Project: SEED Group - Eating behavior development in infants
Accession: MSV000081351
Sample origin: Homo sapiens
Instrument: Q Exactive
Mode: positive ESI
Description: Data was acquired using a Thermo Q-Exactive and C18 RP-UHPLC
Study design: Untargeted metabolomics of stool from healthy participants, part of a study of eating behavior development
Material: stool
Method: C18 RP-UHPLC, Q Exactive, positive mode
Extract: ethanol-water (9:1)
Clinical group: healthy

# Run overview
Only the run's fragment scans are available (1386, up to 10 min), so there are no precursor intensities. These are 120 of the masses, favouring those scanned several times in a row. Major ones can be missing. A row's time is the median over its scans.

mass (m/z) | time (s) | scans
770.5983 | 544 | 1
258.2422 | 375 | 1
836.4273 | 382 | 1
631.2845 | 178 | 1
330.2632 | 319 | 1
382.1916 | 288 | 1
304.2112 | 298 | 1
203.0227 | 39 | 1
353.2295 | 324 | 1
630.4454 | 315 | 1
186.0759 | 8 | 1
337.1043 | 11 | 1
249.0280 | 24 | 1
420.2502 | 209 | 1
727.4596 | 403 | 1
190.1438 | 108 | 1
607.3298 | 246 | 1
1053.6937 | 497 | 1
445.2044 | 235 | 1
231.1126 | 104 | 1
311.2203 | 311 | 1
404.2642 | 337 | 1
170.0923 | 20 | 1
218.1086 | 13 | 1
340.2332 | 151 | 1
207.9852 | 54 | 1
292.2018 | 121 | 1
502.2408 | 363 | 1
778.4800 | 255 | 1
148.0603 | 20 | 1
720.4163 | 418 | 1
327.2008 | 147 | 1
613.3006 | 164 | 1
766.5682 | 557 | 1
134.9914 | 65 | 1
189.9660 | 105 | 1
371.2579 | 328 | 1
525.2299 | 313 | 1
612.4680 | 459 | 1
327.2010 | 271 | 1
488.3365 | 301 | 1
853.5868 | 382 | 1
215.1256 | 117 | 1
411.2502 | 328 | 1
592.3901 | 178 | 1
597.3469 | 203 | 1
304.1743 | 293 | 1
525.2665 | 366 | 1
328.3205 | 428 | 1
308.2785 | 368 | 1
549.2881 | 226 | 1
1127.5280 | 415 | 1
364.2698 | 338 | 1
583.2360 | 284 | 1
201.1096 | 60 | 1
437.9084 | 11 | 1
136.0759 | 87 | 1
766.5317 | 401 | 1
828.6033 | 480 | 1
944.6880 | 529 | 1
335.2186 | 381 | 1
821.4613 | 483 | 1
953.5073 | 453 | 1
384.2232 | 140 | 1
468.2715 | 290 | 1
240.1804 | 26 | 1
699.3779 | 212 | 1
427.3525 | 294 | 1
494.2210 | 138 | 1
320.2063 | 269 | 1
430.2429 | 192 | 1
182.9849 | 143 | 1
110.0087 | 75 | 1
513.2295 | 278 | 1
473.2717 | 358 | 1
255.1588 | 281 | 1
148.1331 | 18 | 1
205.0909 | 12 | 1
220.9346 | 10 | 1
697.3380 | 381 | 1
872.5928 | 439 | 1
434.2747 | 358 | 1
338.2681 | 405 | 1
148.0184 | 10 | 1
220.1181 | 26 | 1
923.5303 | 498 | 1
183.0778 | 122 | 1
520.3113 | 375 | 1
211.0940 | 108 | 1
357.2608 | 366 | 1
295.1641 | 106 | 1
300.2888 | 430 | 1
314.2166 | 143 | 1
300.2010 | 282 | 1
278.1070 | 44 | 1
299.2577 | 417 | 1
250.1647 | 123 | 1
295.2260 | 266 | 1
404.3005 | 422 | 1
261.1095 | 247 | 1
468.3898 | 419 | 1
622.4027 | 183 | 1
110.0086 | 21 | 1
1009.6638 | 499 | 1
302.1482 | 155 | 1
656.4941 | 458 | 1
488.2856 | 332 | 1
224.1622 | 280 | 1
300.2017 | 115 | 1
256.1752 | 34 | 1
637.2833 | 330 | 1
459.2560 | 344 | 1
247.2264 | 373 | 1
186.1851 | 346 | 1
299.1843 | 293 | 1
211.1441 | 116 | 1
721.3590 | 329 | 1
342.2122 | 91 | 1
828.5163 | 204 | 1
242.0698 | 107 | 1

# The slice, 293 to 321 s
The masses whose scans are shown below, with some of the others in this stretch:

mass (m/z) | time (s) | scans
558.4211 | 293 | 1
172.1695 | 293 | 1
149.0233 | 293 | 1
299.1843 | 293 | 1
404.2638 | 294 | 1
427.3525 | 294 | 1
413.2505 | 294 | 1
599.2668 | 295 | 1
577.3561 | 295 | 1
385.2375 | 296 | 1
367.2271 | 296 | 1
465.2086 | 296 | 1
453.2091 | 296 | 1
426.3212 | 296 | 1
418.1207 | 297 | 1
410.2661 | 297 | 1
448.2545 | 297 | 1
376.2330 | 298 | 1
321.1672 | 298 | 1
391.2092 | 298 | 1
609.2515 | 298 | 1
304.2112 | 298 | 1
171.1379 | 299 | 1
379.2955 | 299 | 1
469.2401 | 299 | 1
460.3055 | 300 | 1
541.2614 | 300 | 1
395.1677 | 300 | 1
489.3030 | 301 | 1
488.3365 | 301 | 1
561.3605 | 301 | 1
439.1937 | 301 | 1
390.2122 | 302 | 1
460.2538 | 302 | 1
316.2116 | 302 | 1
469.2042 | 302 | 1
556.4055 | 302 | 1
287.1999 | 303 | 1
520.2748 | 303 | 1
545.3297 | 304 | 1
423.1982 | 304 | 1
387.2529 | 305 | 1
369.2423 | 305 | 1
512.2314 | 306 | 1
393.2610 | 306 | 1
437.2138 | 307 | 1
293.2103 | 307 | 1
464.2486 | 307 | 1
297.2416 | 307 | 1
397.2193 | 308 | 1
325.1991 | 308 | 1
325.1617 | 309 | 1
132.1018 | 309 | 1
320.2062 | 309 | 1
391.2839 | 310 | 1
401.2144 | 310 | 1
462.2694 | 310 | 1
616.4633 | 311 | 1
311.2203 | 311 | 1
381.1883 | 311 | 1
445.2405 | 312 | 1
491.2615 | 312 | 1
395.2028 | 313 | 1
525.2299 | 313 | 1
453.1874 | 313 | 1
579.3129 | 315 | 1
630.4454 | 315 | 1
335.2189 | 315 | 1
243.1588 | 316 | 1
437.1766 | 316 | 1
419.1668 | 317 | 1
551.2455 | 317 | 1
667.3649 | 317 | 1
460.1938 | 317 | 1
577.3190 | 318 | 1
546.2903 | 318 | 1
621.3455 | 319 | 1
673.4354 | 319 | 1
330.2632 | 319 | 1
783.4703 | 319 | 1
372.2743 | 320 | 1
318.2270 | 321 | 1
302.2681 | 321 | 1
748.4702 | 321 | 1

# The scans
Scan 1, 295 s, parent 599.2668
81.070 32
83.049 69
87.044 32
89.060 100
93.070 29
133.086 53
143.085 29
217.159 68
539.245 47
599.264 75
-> Best ion formula, uncertain: C27H44NaO13+. Another ion of the same compound would help confirm this.
Peak formulas, by exact mass: m/z 599.264 C27H44NaO13+ precursor; m/z 539.245 C25H40NaO11+; m/z 217.159 C15H21O+; m/z 143.085 C11H11+; m/z 93.070 C7H9+; m/z 89.060 C4H9O2+; m/z 87.044 C4H7O2+; m/z 83.049 C5H7O+; m/z 81.070 C6H9+

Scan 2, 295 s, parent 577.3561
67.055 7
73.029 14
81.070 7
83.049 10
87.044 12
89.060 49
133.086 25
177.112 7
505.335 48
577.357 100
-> Best ion formula, uncertain: C27H54NaO11+.
Peak formulas, by exact mass: m/z 577.357 C27H54NaO11+ precursor; m/z 177.112 C8H17O4+; m/z 89.060 C4H9O2+; m/z 87.044 C4H7O2+; m/z 83.049 C5H7O+; m/z 81.070 C6H9+; m/z 73.029 C3H5O2+; m/z 67.055 C5H7+
Possible structures for C27H54O11 [M+Na]+ (probability): CCCCCCCCOCCOCCOCCOCCOCCOCCOCCOCCOCCC(=O)O: 0.43; none of these: 0.57

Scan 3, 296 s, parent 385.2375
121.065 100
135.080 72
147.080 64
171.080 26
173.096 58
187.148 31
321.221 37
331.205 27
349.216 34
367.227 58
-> Ion C24H33O4+, likely [M+H]+ of C24H32O4; structure open. Class: Steroids and steroid derivatives.
Peak formulas, by exact mass: m/z 367.227 C24H31O3+; m/z 349.216 C24H29O2+; m/z 331.205 C24H27O+; m/z 321.221 C23H29O+; m/z 187.148 C14H19+; m/z 173.096 C12H13O+; m/z 171.080 C12H11O+; m/z 147.080 C10H11O+; m/z 135.080 C9H11O+; m/z 121.065 C8H9O+
Possible structures for C24H32O4 [M+H]+ (probability): CC(C=CC(=O)O)C1CCC2C3CCC4=CC(=O)C=CC4(C)C3CC(O)C12C: 0.12; CC12C=CC(=O)C=C1CCC1C2CCC2(C)C1C1CCC1C2(O)CCC(=O)O: 0.04; none of these: 0.84

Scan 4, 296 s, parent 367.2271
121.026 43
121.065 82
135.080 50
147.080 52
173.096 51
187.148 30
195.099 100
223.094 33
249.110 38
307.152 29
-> Elutes with scan 3, and the two masses fit one molecule, C24H32O4, as [M+H]+ there and [M+H-H2O]+ here. So this ion is probably C24H31O3+.
Peak formulas, by exact mass: m/z 187.148 C14H19+; m/z 173.096 C12H13O+; m/z 147.080 C10H11O+; m/z 135.080 C9H11O+; m/z 121.065 C8H9O+

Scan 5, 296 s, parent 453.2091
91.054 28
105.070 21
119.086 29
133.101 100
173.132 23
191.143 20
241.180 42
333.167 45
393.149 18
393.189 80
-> Formula candidates: C21H34NaO9+ 0.10. Precursor loses C2H4O2 to 393.189. Fragments with one fitting formula: 173.132 C13H17+, 119.086 C9H11+, 105.070 C8H9+, 91.054 C7H7+.

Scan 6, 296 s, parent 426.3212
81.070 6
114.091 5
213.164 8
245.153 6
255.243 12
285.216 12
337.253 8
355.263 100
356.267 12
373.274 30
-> Composition C24H44NO5+; not identified further.
Peak formulas, by exact mass: m/z 373.274 C24H37O3+; m/z 355.263 C24H35O2+; m/z 337.253 C24H33O+; m/z 213.164 C16H21+; m/z 81.070 C6H9+

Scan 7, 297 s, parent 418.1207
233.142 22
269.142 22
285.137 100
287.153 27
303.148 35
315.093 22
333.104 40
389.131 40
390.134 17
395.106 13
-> Likely metal adduct ion.

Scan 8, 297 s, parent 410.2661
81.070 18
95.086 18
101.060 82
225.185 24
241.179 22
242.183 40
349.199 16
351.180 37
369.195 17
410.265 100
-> Best ion formula, uncertain: C24H37NNaO3+. Another ion of the same compound would help confirm this.
Peak formulas, by exact mass: m/z 410.265 C24H37NNaO3+ precursor; m/z 241.179 C14H25O3+; m/z 225.185 C14H25O2+; m/z 101.060 C5H9O2+; m/z 95.086 C7H11+; m/z 81.070 C6H9+

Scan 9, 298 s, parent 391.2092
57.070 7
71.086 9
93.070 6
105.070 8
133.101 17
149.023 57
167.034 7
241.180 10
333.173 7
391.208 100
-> Best ion formula, uncertain: C20H32NaO6+. This scan alone may not settle the call.
Peak formulas, by exact mass: m/z 391.208 C20H32NaO6+ precursor; m/z 241.180 C14H25O3+; m/z 167.034 C8H7O4+; m/z 149.023 C8H5O3+; m/z 105.070 C8H9+; m/z 93.070 C7H9+; m/z 71.086 C5H11+; m/z 57.070 C4H9+

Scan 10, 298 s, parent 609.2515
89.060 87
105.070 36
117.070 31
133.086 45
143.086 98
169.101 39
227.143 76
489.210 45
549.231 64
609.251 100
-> Ion C28H42NaO13+, likely [M+Na]+ of C28H42O13; structure open.
Peak formulas, by exact mass: m/z 609.251 C28H42NaO13+ precursor; m/z 549.231 C26H38NaO11+; m/z 227.143 C16H19O+; m/z 169.101 C13H13+; m/z 143.086 C11H11+; m/z 117.070 C9H9+; m/z 105.070 C8H9+; m/z 89.060 C4H9O2+

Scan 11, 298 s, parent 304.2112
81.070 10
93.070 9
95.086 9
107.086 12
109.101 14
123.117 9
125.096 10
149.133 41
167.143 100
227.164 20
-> Ion C15H30NO5+, likely [M+NH4]+ of C15H26O5; structure open.
Peak formulas, by exact mass: m/z 227.164 C13H23O3+; m/z 167.143 C11H19O+; m/z 149.133 C11H17+; m/z 125.096 C8H13O+; m/z 123.117 C9H15+; m/z 109.101 C8H13+; m/z 107.086 C8H11+; m/z 95.086 C7H11+; m/z 93.070 C7H9+; m/z 81.070 C6H9+

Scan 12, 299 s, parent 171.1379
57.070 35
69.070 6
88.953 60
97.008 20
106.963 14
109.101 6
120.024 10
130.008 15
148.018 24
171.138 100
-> Composition C10H19O2+; not identified further. Some main peaks are unassigned, so the spectrum may be mixed.

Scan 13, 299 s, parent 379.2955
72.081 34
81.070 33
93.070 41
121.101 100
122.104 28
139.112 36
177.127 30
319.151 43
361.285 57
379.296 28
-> Ion C22H39N2O3+, likely [M+H]+ of C22H38N2O3; structure open.
Peak formulas, by exact mass: m/z 379.296 C22H39N2O3+ precursor; m/z 361.285 C22H37N2O2+; m/z 177.127 C12H17O+; m/z 139.112 C9H15O+; m/z 121.101 C9H13+; m/z 93.070 C7H9+; m/z 81.070 C6H9+; m/z 72.081 C4H10N+

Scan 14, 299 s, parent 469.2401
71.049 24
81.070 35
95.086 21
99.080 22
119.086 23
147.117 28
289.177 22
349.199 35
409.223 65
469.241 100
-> Precursor loses C6H12O6 to 289.177. Fragments with one fitting formula: 147.117 C11H15+, 119.086 C9H11+, 99.080 C6H11O+, 95.086 C7H11+, 81.070 C6H9+, 71.049 C4H7O+.

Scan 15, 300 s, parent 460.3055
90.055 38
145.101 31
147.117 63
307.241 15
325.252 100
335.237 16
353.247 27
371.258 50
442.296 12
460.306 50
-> Composition C27H42NO5+; not identified further. Class: Steroids and steroid derivatives.
Peak formulas, by exact mass: m/z 460.306 C27H42NO5+ precursor; m/z 442.296 C27H40NO4+; m/z 371.258 C24H35O3+; m/z 353.247 C24H33O2+; m/z 335.237 C24H31O+; m/z 325.252 C23H33O+; m/z 307.241 C23H31+; m/z 147.117 C11H15+; m/z 145.101 C11H13+; m/z 90.055 C3H8NO2+

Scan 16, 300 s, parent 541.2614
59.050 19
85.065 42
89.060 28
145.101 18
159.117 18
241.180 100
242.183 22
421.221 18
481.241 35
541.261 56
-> Formula candidates: C25H42NaO11+ 0.17. Precursor loses C2H4O2 to 481.241. Fragments with one fitting formula: 159.117 C12H15+, 145.101 C11H13+, 89.060 C4H9O2+, 85.065 C5H9O+, 59.050 C3H7O+.

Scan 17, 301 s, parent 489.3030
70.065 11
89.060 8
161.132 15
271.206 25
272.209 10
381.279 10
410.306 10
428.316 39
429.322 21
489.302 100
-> Fragments with one fitting formula: 161.132 C12H17+, 89.060 C4H9O2+, 70.065 C4H8N+.

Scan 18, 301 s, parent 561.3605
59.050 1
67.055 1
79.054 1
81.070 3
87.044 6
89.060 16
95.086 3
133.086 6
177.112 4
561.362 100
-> Ion C27H54NaO10+, likely [M+Na]+ of C27H54O10; structure open. Another ion of the same compound would help confirm this.
Peak formulas, by exact mass: m/z 561.362 C27H54NaO10+ precursor; m/z 177.112 C8H17O4+; m/z 95.086 C7H11+; m/z 89.060 C4H9O2+; m/z 87.044 C4H7O2+; m/z 81.070 C6H9+; m/z 79.054 C6H7+; m/z 67.055 C5H7+; m/z 59.050 C3H7O+

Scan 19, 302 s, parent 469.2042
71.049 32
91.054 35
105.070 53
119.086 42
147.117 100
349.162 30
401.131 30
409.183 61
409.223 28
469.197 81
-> Precursor loses C2H4O2 to 409.183. Fragments with one fitting formula: 147.117 C11H15+, 119.086 C9H11+, 105.070 C8H9+, 91.054 C7H7+, 71.049 C4H7O+.

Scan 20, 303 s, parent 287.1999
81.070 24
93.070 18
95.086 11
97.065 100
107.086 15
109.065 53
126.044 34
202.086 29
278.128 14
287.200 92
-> [M+H]+ of C19H26O2; best candidate, uncertain: 4-Androstene-3,17-dione, CC12CCC3C(CCC4=CC(=O)CCC43C)C1CCC2=O. Class: Steroids and steroid derivatives.
Peak formulas, by exact mass: m/z 287.200 C19H27O2+ precursor; m/z 109.065 C7H9O+; m/z 107.086 C8H11+; m/z 97.065 C6H9O+; m/z 95.086 C7H11+; m/z 93.070 C7H9+; m/z 81.070 C6H9+
Possible structures for C19H26O2 [M+H]+ (probability): 4-Androstene-3,17-dione, CC12CCC3C(CCC4=CC(=O)CCC43C)C1CCC2=O: 0.59; CC1C(=O)CCC2C1CC1C2CCC2=CC(=O)CCC21C: 0.08; CC12CCC(=O)C=C1CCC1C3CCCC(=O)C3CCC12: 0.05; CC12CCC3C(CCC4=CCC(=O)CC43C)C1CCC2=O: 0.05; none of these: 0.23

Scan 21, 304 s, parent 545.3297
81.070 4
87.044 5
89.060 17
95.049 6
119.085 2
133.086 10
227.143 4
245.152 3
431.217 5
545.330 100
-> Best ion formula, uncertain: C26H50NaO10+. Another ion of the same compound would help confirm this.
Peak formulas, by exact mass: m/z 545.330 C26H50NaO10+ precursor; m/z 227.143 C16H19O+; m/z 119.085 C9H11+; m/z 95.049 C6H7O+; m/z 89.060 C4H9O2+; m/z 87.044 C4H7O2+; m/z 81.070 C6H9+

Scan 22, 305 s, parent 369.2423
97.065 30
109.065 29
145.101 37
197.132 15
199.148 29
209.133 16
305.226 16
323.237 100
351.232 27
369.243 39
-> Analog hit: 12-Ketolithocholic acid | CC(CCC(=O)O)C1CCC2C3CCC4CC(O)CCC4(C)C3CC(=O)C12C | [M+H-2H2O]+ | delta +13.9793 | +O -H2. Ion formula C24H33O3+. The formula is firmer than the structure.
Peak formulas, by exact mass: m/z 369.243 C24H33O3+ precursor; m/z 351.232 C24H31O2+; m/z 323.237 C23H31O+; m/z 209.133 C16H17+; m/z 199.148 C15H19+; m/z 197.132 C15H17+; m/z 145.101 C11H13+; m/z 109.065 C7H9O+

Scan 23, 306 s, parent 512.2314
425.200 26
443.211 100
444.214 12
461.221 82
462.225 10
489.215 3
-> Formula candidates: C25H38NO8S+ 0.65. If right, neutral C25H37NO8S, [M+H]+. Under C25H38NO8S+: fragment formulas: 443.211 C22H35O7S+, 425.200 C22H33O6S+.

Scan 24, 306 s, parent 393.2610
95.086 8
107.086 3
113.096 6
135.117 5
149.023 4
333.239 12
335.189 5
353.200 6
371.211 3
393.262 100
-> Best ion formula, uncertain: C21H38NaO5+.
Peak formulas, by exact mass: m/z 393.262 C21H38NaO5+ precursor; m/z 333.239 C19H34NaO3+; m/z 135.117 C10H15+; m/z 113.096 C7H13O+; m/z 107.086 C8H11+; m/z 95.086 C7H11+

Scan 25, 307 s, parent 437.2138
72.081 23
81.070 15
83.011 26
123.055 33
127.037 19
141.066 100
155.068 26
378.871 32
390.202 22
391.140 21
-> Fragments with one fitting formula: 141.066 C6H9N2O2+, 81.070 C6H9+, 72.081 C4H10N+.

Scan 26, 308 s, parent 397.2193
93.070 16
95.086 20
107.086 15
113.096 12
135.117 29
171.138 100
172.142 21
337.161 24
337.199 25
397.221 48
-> Ion C19H34NaO7+, likely [M+Na]+ of C19H34O7; structure open.
Peak formulas, by exact mass: m/z 397.221 C19H34NaO7+ precursor; m/z 337.199 C17H30NaO5+; m/z 337.161 C16H26NaO6+; m/z 171.138 C10H19O2+; m/z 135.117 C10H15+; m/z 113.096 C7H13O+; m/z 107.086 C8H11+; m/z 95.086 C7H11+; m/z 93.070 C7H9+

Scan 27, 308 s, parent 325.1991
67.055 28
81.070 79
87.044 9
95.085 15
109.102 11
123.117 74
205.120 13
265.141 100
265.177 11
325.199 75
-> Ion C16H30NaO5+, likely [M+Na]+ of C16H30O5; structure open.
Peak formulas, by exact mass: m/z 325.199 C16H30NaO5+ precursor; m/z 265.177 C14H26NaO3+; m/z 265.141 C13H22NaO4+; m/z 205.120 C11H18NaO2+; m/z 123.117 C9H15+; m/z 109.102 C8H13+; m/z 95.085 C7H11+; m/z 87.044 C4H7O2+; m/z 81.070 C6H9+; m/z 67.055 C5H7+

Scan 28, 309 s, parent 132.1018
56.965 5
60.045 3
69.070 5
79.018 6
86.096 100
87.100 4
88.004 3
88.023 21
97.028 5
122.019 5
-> Tentatively Leucine, CC(C)CC(N)C(=O)O or a related isomer (C6H13NO2, [M+H]+). Class: Carboxylic acids and derivatives.
Peak formulas, by exact mass: m/z 86.096 C5H12N+; m/z 69.070 C5H9+

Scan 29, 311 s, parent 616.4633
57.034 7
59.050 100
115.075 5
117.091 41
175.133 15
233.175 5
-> Likely PPG (10), CC(O)COC(C)COC(C)COC(C)COC(C)COC(C)COC(C)COC(C)COC(C)COC(C)CO (C30H62O11, [M+NH4]+). Class: Organooxygen compounds.
Peak formulas, by exact mass: m/z 233.175 C12H25O4+; m/z 175.133 C9H19O3+; m/z 117.091 C6H13O2+; m/z 115.075 C6H11O2+; m/z 59.050 C3H7O+; m/z 57.034 C3H5O+
Possible structures for C30H62O11 [M+NH4]+ (probability): PPG (10), CC(O)COC(C)COC(C)COC(C)COC(C)COC(C)COC(C)COC(C)COC(C)COC(C)CO: 0.81; CC(O)COC(C)COC(C)COC(C)COC(C)COCC(C)OCC(C)OCC(C)OCC(C)OCC(C)O: 0.06; none of these: 0.13

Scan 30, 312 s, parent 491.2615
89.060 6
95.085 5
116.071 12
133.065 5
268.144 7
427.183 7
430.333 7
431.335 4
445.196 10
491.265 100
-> Fragments with one fitting formula: 116.071 C5H10NO2+, 95.085 C7H11+, 89.060 C4H9O2+.

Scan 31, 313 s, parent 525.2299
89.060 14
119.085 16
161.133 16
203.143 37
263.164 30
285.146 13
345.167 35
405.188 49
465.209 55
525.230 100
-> Ion C24H38NaO11+, likely [M+Na]+ of C24H38O11; structure open.
Peak formulas, by exact mass: m/z 525.230 C24H38NaO11+ precursor; m/z 465.209 C22H34NaO9+; m/z 405.188 C20H30NaO7+; m/z 345.167 C18H26NaO5+; m/z 285.146 C16H22NaO3+; m/z 263.164 C16H23O3+; m/z 203.143 C14H19O+; m/z 161.133 C12H17+; m/z 119.085 C9H11+; m/z 89.060 C4H9O2+

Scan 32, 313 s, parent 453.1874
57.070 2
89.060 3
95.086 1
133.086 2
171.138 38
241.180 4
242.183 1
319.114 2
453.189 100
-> Ion C24H30NaO7+, likely [M+Na]+ of C24H30O7; structure open. Another ion of the same compound would help confirm this.
Peak formulas, by exact mass: m/z 453.189 C24H30NaO7+ precursor; m/z 319.114 C15H20NaO6+; m/z 241.180 C14H25O3+; m/z 171.138 C10H19O2+; m/z 57.070 C4H9+

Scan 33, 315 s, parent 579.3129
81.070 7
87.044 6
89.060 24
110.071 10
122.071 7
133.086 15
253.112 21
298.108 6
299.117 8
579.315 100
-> Fragments with one fitting formula: 122.071 C6H8N3+, 110.071 C5H8N3+, 89.060 C4H9O2+, 87.044 C4H7O2+, 81.070 C6H9+.

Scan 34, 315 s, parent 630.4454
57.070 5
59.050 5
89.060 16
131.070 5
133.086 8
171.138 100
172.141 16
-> [M+NH4]+ of C30H60O12; best candidate, uncertain: CCCCCCCC(=O)OCCOCCOCCOCCOCCOCCOCCOCCOCCOCCOCC. Class: Fatty Acyls.
Peak formulas, by exact mass: m/z 171.138 C10H19O2+; m/z 131.070 C6H11O3+; m/z 89.060 C4H9O2+; m/z 59.050 C3H7O+; m/z 57.070 C4H9+
Possible structures for C30H60O12 [M+NH4]+ (probability): CCCCCCCC(=O)OCCOCCOCCOCCOCCOCCOCCOCCOCCOCCOCC: 0.64; none of these: 0.36

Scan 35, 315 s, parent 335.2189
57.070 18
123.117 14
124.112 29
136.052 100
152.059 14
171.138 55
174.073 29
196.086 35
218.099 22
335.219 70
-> Ion C18H32NaO4+, likely [M+Na]+ of C18H32O4; structure open. This scan alone may not settle the call.
Peak formulas, by exact mass: m/z 335.219 C18H32NaO4+ precursor; m/z 171.138 C10H19O2+; m/z 136.052 C8H8O2+•; m/z 123.117 C9H15+; m/z 57.070 C4H9+

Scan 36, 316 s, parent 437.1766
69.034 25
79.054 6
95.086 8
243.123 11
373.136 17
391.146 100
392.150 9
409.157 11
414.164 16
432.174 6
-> Fragments with one fitting formula: 95.086 C7H11+, 79.054 C6H7+, 69.034 C4H5O+.

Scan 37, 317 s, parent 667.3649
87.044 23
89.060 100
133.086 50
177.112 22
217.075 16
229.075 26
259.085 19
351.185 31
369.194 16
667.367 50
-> Fragments with one fitting formula: 89.060 C4H9O2+, 87.044 C4H7O2+.

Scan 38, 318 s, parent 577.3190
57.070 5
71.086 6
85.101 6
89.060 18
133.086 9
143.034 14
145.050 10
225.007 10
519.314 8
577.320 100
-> Ion C26H50NaO12+, likely [M+Na]+ of C26H50O12; structure open.
Peak formulas, by exact mass: m/z 577.320 C26H50NaO12+ precursor; m/z 145.050 C6H9O4+; m/z 143.034 C6H7O4+; m/z 89.060 C4H9O2+; m/z 85.101 C6H13+; m/z 71.086 C5H11+; m/z 57.070 C4H9+
Possible structures for C26H50O12 [M+Na]+ (probability): CCCCCCCC(=O)OCCOCCOCCOCCOCCOCCOCCOCCOCC(=O)O: 0.33; CCCCC(CC)C(=O)OCCOCCOCCOCCOCCOCCOCCOCCOCC(=O)O: 0.19; none of these: 0.48

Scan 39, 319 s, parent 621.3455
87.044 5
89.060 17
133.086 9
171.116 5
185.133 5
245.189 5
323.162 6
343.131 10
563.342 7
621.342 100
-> [M+Na]+ of C28H54O13; best candidate, uncertain: CCCCCCCC(=O)OCCOCCOCCOCCOCCOCCOCCOCCOCCOCC(=O)O. Class: Carboxylic acids and derivatives. Another ion of the same compound would help confirm this.
Peak formulas, by exact mass: m/z 621.342 C28H54NaO13+ precursor; m/z 245.189 C17H25O+; m/z 185.133 C14H17+; m/z 171.116 C13H15+; m/z 89.060 C4H9O2+; m/z 87.044 C4H7O2+

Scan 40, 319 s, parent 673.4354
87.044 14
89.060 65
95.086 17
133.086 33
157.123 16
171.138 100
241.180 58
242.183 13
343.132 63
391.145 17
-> Ion C32H65O14+, likely [M+H]+ of C32H64O14; structure open.
Peak formulas, by exact mass: m/z 391.145 C13H27O13+; m/z 241.180 C14H25O3+; m/z 171.138 C10H19O2+; m/z 157.123 C9H17O2+; m/z 95.086 C7H11+; m/z 89.060 C4H9O2+; m/z 87.044 C4H7O2+

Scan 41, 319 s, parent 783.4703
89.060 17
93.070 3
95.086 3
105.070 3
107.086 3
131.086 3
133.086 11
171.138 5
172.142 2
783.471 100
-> [M+Na]+ of C36H72O16; best candidate, uncertain: CCCCCCCC(=O)OCCOCCOCCOCCOCCOCCOCCOCCOCCOCCOCCOCCOCCOCCO. Class: Fatty Acyls. Another ion of the same compound would help confirm this.
Peak formulas, by exact mass: m/z 783.471 C36H72NaO16+ precursor; m/z 171.138 C10H19O2+; m/z 131.086 C10H11+; m/z 107.086 C8H11+; m/z 105.070 C8H9+; m/z 95.086 C7H11+; m/z 93.070 C7H9+; m/z 89.060 C4H9O2+

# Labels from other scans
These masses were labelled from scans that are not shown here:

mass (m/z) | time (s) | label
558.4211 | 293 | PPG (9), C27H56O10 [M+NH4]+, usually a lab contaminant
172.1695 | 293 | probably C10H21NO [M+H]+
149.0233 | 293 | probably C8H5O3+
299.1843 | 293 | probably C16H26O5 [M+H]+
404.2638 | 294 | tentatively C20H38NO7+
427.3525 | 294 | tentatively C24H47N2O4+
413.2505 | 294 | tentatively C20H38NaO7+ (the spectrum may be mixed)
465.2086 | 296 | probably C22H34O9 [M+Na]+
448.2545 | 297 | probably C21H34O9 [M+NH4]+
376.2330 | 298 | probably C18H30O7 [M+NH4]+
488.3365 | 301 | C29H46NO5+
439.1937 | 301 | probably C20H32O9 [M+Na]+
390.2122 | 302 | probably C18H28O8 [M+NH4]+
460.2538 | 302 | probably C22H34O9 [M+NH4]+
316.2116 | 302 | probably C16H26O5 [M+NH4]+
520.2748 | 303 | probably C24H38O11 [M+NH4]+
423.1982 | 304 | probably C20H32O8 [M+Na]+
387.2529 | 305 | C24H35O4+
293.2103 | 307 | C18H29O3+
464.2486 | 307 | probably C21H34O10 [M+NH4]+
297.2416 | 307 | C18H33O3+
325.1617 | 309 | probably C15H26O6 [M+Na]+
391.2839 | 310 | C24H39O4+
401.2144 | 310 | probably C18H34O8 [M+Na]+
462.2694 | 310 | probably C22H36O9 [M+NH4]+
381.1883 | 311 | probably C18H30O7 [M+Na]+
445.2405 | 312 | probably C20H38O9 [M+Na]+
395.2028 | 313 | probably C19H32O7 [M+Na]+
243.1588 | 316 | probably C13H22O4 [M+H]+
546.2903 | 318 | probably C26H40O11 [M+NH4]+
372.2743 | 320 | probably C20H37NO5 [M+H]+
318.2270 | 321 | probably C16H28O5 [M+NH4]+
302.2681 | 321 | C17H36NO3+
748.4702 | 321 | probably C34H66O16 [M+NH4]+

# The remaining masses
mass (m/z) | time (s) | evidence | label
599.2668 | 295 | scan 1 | tentatively C27H44NaO13+
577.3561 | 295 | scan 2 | tentatively C27H54NaO11+
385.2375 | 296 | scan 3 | probably C24H32O4 [M+H]+
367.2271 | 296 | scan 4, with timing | probably [M+H-H2O]+ of the molecule that gives 385.2375 (C24H32O4)
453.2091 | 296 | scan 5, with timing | probably [M+Na]+ of the molecule that gives 448.2545 (C21H34O9)
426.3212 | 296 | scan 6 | C24H44NO5+
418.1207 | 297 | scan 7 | probably a metal adduct ion
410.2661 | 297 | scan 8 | tentatively C24H37NNaO3+
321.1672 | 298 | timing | probably [M+Na]+ of the molecule that gives 299.1843 (C16H26O5)
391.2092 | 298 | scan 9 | tentatively C20H32NaO6+
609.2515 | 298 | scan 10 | probably C28H42O13 [M+Na]+
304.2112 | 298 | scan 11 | probably C15H26O5 [M+NH4]+
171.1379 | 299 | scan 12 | probably C10H19O2+ (the spectrum may be mixed)
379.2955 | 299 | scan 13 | probably C22H38N2O3 [M+H]+
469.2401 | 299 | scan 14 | not assigned
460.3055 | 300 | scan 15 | C27H42NO5+
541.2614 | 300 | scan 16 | not assigned
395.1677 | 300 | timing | probably [M+Na]+ of the molecule that gives 390.2122 (C18H28O8)
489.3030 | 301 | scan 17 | not assigned
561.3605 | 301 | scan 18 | probably C27H54O10 [M+Na]+
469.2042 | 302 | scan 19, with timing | probably [M+Na]+ of the molecule that gives 464.2486 (C21H34O10)
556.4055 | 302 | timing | probably [M+NH4]+ of the molecule that gives 561.3605 (C27H54O10)
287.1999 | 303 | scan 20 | tentatively 4-Androstene-3,17-dione, C19H26O2 [M+H]+
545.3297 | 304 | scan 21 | tentatively C26H50NaO10+
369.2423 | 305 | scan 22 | C24H33O3+
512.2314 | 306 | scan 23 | not assigned
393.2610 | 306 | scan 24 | tentatively C21H38NaO5+
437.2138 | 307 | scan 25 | not assigned
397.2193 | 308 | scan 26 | probably C19H34O7 [M+Na]+
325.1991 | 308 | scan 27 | probably C16H30O5 [M+Na]+
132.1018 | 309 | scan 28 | tentatively Leucine or an isomer, C6H13NO2 [M+H]+
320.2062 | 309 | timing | probably [M+NH4]+ of the molecule that gives 325.1617 (C15H26O6)
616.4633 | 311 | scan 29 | likely PPG (10), C30H62O11 [M+NH4]+, usually a lab contaminant
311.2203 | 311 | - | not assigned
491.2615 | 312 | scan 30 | not assigned
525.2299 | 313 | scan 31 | probably C24H38O11 [M+Na]+
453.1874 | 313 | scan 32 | probably C24H30O7 [M+Na]+
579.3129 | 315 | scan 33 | not assigned
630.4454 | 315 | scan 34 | tentatively CCCCCCCC(=O)OCCOCCOCCOCCOCCOCCOCCOCCOCCOCCOCC, C30H60O12 [M+NH4]+, usually a lab contaminant
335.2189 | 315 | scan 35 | probably C18H32O4 [M+Na]+
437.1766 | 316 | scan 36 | not assigned
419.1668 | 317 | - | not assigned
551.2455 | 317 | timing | probably [M+Na]+ of the molecule that gives 546.2903 (C26H40O11)
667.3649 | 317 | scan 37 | not assigned
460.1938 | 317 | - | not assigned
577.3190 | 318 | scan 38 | probably C26H50O12 [M+Na]+
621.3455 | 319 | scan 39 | tentatively CCCCCCCC(=O)OCCOCCOCCOCCOCCOCCOCCOCCOCCOCC(=O)O, C28H54O13 [M+Na]+, usually a lab contaminant
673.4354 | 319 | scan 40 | probably C32H64O14 [M+H]+
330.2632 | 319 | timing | probably [M+NH4]+ of the molecule that gives 335.2189 (C18H32O4)
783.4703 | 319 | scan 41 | tentatively CCCCCCCC(=O)OCCOCCOCCOCCOCCOCCOCCOCCOCCOCCOCCOCCOCCOCCO, C36H72O16 [M+Na]+, usually a lab contaminant

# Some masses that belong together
- At 293 s, 2 masses probably come from one molecule, C16H26O5: 299.1843 [M+H]+ and 321.1672 [M+Na]+.
- At 296 s, 2 masses probably come from one molecule, C24H32O4: 385.2375 [M+H]+ and 367.2271 [M+H-H2O]+.
- At 297 s, 2 masses probably come from one molecule, C21H34O9: 448.2545 [M+NH4]+ and 453.2091 [M+Na]+.
- At 301 s, 2 masses probably come from one molecule, C27H54O10: 561.3605 [M+Na]+ and 556.4055 [M+NH4]+.
- At 302 s, 2 masses probably come from one molecule, C18H28O8: 390.2122 [M+NH4]+ and 395.1677 [M+Na]+.
- At 307 s, 2 masses probably come from one molecule, C21H34O10: 464.2486 [M+NH4]+ and 469.2042 [M+Na]+.
- At 309 s, 2 masses probably come from one molecule, C15H26O6: 325.1617 [M+Na]+ and 320.2062 [M+NH4]+.
- At 315 s, 2 masses probably come from one molecule, C18H32O4: 335.2189 [M+Na]+ and 330.2632 [M+NH4]+.
- At 318 s, 2 masses probably come from one molecule, C26H40O11: 546.2903 [M+NH4]+ and 551.2455 [M+Na]+.